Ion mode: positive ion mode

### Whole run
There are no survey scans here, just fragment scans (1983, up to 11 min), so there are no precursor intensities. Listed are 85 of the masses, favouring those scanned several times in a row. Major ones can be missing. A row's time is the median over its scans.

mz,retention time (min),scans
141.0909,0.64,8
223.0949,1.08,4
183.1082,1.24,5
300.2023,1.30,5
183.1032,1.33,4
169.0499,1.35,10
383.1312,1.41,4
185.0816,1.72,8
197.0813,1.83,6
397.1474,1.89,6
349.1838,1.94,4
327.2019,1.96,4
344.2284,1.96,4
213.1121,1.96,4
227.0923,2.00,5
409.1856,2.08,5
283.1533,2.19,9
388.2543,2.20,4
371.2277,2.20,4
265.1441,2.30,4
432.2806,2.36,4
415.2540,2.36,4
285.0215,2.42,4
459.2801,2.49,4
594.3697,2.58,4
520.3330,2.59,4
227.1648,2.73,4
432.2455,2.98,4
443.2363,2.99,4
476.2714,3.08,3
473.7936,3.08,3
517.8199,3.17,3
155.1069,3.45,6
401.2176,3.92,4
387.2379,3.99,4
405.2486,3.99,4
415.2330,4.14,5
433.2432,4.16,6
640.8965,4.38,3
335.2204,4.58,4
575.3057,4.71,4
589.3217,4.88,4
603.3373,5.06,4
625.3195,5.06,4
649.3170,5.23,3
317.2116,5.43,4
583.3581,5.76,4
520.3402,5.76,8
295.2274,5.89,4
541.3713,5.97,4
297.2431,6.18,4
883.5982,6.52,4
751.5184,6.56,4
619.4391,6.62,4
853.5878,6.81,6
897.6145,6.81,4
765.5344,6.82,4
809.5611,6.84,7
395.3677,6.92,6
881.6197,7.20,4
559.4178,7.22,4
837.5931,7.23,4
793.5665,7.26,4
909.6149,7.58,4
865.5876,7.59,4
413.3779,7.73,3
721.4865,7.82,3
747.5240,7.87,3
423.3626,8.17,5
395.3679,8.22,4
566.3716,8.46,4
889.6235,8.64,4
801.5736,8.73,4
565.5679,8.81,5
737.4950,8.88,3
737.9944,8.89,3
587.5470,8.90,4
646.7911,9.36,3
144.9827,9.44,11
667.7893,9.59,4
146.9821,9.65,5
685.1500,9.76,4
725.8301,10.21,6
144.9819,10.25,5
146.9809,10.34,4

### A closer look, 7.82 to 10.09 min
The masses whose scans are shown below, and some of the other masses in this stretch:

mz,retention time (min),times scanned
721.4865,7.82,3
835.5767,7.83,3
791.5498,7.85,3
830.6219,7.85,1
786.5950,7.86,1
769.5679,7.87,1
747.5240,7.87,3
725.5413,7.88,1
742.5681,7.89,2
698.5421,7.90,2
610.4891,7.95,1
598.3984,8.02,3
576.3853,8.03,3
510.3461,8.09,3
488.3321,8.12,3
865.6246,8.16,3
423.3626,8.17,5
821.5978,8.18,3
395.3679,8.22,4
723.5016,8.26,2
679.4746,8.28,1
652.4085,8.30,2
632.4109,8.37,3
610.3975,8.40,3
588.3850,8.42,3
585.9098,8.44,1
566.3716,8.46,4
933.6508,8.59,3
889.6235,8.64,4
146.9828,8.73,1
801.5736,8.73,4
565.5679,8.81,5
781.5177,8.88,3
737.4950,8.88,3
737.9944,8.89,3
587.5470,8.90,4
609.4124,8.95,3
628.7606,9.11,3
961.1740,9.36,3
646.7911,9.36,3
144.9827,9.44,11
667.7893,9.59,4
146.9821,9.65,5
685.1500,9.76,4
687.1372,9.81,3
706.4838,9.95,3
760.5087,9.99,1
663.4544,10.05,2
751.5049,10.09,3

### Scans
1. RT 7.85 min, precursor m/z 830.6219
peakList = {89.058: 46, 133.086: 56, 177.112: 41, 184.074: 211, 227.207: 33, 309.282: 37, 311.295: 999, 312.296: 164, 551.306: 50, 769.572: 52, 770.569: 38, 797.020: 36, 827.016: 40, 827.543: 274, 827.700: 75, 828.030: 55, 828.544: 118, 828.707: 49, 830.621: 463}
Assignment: Tentatively CCCCCCCCCCCCCCCCCC(=O)OCCOCCOCCOCCOCCOCCOCCOCCOCCOCCOCCOCCO or a related isomer (C42H84O14, [M+NH4]+). This scan alone may not settle the call. (p = 0.67).
Peak formulas, by exact mass:
830.621: C42H88NO14+ precursor
311.295: C20H39O2+
177.112: C8H17O4+
133.086: C6H13O3+

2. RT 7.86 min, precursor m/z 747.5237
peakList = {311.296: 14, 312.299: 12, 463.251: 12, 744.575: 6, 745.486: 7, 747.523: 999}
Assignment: Tentative composition C38H76NaO12+. This scan alone may not settle the call.

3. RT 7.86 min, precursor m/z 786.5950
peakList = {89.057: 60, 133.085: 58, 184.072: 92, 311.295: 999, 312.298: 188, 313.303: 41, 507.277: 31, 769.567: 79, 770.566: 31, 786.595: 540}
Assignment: Tentative composition C40H84NO13+. This ion alone may not settle the call. (p = 0.69).
Peak formulas, by exact mass:
786.595: C40H84NO13+ precursor
769.567: C40H81O13+ (loss of NH3)
311.295: C20H39O2+
133.085: C6H13O3+

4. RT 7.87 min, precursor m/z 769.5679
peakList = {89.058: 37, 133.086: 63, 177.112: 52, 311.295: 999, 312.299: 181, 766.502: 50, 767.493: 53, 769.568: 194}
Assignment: Likely formula C40H80O13 ([M+H]+, ion C40H81O13+). This scan alone may not settle the call. (p = 0.81).
Ranked candidates for C40H80O13 [M+H]+:
CCCCCCCCCCCCCCCCCC(=O)OCCOCCOCCOCCOCCOCCOCCOCCOCCOCCOCCO: 0.38
not listed: 0.62
Peak formulas, by exact mass:
769.568: C40H81O13+ precursor
311.295: C20H39O2+
177.112: C8H17O4+
133.086: C6H13O3+

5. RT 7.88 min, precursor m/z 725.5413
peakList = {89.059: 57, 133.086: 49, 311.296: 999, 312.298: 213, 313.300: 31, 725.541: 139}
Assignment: Tentative composition C38H77O12+. This ion alone may not settle the call.

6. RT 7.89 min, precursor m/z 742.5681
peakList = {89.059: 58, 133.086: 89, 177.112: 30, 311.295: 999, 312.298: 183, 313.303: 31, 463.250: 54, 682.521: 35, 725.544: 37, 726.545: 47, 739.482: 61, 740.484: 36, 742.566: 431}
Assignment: Tentatively CCCCCCCCCCCCCCCCCC(=O)OCCOCCOCCOCCOCCOCCOCCOCCOCCOCCO or a related isomer (C38H76O12, [M+NH4]+). (p = 0.67).
Peak formulas, by exact mass:
742.566: C38H80NO12+ precursor
311.295: C20H39O2+
133.086: C6H13O3+
89.059: C4H9O2+

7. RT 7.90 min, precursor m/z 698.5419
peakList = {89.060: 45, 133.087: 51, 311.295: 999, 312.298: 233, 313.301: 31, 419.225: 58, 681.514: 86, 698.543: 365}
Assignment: Tentative composition C36H76NO11+.

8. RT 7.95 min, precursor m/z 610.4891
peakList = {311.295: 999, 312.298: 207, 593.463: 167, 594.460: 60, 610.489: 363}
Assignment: Composition C32H68NO9+; not identified further.

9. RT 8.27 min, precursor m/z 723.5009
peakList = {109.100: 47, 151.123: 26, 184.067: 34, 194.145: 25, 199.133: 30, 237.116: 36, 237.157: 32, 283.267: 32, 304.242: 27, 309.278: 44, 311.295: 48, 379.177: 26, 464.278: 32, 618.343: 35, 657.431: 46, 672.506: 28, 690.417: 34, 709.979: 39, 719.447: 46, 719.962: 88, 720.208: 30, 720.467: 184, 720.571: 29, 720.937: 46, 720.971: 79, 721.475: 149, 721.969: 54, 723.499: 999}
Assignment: By mass alone: 151.123 C9H15N2+.

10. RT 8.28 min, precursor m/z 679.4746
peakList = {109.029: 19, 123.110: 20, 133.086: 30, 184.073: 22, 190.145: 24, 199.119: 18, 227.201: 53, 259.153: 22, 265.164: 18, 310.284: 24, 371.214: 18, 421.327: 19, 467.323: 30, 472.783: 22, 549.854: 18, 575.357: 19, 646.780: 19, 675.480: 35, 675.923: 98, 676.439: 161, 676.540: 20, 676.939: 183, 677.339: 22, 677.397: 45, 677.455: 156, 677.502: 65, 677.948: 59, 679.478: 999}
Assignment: By mass alone: 133.086 C6H13O3+, 109.029 C6H5O2+. Often a marker: 133.086 (polyethylene glycol unit); isomers are possible.

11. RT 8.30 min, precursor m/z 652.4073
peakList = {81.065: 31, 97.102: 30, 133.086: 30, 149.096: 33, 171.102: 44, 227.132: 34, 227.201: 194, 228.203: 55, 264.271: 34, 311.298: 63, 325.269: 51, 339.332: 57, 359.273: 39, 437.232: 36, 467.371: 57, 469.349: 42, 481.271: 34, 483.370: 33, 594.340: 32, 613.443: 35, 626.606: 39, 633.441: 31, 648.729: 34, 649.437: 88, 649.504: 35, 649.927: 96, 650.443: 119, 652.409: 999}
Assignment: By mass alone: 171.102 C9H15O3+, 149.096 C10H13O+, 133.086 C6H13O3+, 97.102 C7H13+. Often a marker: 133.086 (polyethylene glycol unit); isomers are possible.

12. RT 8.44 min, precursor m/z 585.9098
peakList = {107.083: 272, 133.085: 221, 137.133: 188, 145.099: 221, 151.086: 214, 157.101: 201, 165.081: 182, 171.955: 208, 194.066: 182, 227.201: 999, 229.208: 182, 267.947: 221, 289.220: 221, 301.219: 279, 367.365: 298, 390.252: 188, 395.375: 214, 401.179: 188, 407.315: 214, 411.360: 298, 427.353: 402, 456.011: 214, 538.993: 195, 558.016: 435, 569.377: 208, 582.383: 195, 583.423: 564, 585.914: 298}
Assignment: By mass alone: 157.101 C12H13+, 151.086 C8H11N2O+.

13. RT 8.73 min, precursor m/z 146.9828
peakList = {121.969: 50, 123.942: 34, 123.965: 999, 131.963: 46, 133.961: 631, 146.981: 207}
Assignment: Reads as inorganic or metal-containing ion. (p = 0.80)

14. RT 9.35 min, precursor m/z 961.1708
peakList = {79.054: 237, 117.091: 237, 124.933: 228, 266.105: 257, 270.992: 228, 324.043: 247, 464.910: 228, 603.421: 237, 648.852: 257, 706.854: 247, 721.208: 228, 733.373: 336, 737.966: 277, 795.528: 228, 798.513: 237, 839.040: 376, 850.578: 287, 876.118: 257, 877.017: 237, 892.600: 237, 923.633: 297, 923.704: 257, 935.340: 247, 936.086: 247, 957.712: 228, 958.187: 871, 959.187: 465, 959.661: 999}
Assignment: By mass alone: 117.091 C6H13O2+, 79.054 C6H7+.

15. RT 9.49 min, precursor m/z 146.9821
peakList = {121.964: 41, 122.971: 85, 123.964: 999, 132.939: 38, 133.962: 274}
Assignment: Reads as inorganic or metal-containing ion. (p = 0.80)

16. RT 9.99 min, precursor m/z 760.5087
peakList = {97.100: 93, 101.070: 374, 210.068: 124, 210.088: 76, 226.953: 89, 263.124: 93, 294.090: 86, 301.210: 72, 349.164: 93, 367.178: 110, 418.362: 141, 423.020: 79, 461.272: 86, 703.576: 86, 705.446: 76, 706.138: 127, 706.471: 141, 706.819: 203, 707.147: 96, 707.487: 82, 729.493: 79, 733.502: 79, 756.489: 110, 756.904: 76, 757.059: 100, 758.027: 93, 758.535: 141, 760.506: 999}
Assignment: By mass alone: 101.070 C4H9N2O+, 97.100 C7H13+.

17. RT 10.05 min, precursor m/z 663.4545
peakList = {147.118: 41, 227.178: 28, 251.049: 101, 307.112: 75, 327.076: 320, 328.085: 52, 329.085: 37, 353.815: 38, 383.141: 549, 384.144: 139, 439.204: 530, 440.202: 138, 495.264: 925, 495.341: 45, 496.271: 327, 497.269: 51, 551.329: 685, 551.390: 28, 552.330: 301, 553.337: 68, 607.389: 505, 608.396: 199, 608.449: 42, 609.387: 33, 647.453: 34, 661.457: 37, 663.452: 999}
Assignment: Level 2: Tris(2,4-di-tert-butylphenyl)phosphate | C42H63O4P | [M+H]+ | CC(C)(C)c1ccc(OP(=O)(Oc2ccc(C(C)(C)C)cc2C(C)(C)C)Oc2ccc(C(C)(C)C)cc2C(C)(C)C)c(C(C)(C)C)c1 No standard was run, so an isomer is possible.
Peak formulas, by exact mass:
663.452: C42H64O4P+ precursor
608.396: C38H57O4P+•
607.389: C38H56O4P+ (loss of C4H8)
551.329: C34H48O4P+ (loss of C8H16)
495.264: C30H40O4P+ (loss of C12H24)
439.204: C26H32O4P+
383.141: C22H24O4P+
327.076: C18H16O4P+

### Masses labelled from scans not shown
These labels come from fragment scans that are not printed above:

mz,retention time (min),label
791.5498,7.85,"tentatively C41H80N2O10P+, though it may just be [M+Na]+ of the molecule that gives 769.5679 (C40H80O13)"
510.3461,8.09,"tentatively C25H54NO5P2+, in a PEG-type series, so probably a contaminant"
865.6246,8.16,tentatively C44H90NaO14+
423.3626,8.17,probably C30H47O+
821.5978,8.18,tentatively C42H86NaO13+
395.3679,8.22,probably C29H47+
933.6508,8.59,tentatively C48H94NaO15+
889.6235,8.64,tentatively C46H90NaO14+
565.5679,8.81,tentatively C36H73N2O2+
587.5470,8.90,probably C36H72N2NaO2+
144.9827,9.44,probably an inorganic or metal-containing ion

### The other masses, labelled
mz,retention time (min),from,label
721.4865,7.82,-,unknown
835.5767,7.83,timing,"probably [M+Na]+ of the molecule that gives 830.6219 (C42H84O14), usually a lab contaminant"
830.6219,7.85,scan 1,"tentatively CCCCCCCCCCCCCCCCCC(=O)OCCOCCOCCOCCOCCOCCOCCOCCOCCOCCOCCOCCO or an isomer, C42H84O14 [M+NH4]+, usually a lab contaminant"
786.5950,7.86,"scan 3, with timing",probably [M+NH4]+ of the molecule that gives 769.5679 (C40H80O13)
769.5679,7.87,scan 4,probably C40H80O13 [M+H]+
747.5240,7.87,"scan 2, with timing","probably [M+Na]+ of the molecule that gives 742.5681 (C38H76O12), usually a lab contaminant"
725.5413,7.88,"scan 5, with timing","probably [M+H]+ of the molecule that gives 742.5681 (C38H76O12), usually a lab contaminant"
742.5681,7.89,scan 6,"tentatively CCCCCCCCCCCCCCCCCC(=O)OCCOCCOCCOCCOCCOCCOCCOCCOCCOCCO or an isomer, C38H76O12 [M+NH4]+, usually a lab contaminant"
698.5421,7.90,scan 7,tentatively C36H76NO11+
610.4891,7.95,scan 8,probably C32H68NO9+
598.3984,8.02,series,"likely a PEG-type polymer or detergent, one of a series 44.026 Da apart in neutral mass"
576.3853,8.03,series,"likely a PEG-type polymer or detergent, one of a series 44.026 Da apart in neutral mass"
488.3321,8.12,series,"likely a PEG-type polymer or detergent, one of a series 44.026 Da apart in neutral mass"
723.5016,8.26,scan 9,unknown
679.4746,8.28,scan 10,unknown
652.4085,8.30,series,"likely a PEG-type polymer or detergent, one of a series 44.026 Da apart in neutral mass"
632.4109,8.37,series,"likely a PEG-type polymer or detergent, one of a series 44.026 Da apart in neutral mass"
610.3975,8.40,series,"likely a PEG-type polymer or detergent, one of a series 44.026 Da apart in neutral mass"
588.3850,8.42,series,"likely a PEG-type polymer or detergent, one of a series 44.026 Da apart in neutral mass"
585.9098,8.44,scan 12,unknown
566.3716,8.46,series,"likely a PEG-type polymer or detergent, one of a series 44.026 Da apart in neutral mass"
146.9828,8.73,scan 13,probably an inorganic or metal-containing ion
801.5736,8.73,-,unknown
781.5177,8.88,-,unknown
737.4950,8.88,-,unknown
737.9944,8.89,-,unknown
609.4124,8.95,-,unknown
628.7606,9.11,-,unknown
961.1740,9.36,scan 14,unknown
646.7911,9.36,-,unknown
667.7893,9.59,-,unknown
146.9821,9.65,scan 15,probably an inorganic or metal-containing ion
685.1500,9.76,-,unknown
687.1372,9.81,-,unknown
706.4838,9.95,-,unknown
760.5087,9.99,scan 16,unknown
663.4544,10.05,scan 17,"putatively Tris(2,4-di-tert-butylphenyl)phosphate, C42H63O4P [M+H]+, usually a lab contaminant"
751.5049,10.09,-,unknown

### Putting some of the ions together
- At 7.85 min, 2 masses probably come from one molecule, tentatively CCCCCCCCCCCCCCCCCC(=O)OCCOCCOCCOCCOCCOCCOCCOCCOCCOCCOCCOCCO or an isomer (C42H84O14), usually a lab contaminant: 830.6219 [M+NH4]+ and 835.5767 [M+Na]+.
- At 7.87 min, 2 masses probably come from one molecule, C40H80O13: 769.5679 [M+H]+ and 786.5950 [M+NH4]+.
- At 7.89 min, 3 masses probably come from one molecule, tentatively CCCCCCCCCCCCCCCCCC(=O)OCCOCCOCCOCCOCCOCCOCCOCCOCCOCCO or an isomer (C38H76O12), usually a lab contaminant: 742.5681 [M+NH4]+, 725.5413 [M+H]+ and 747.5240 [M+Na]+.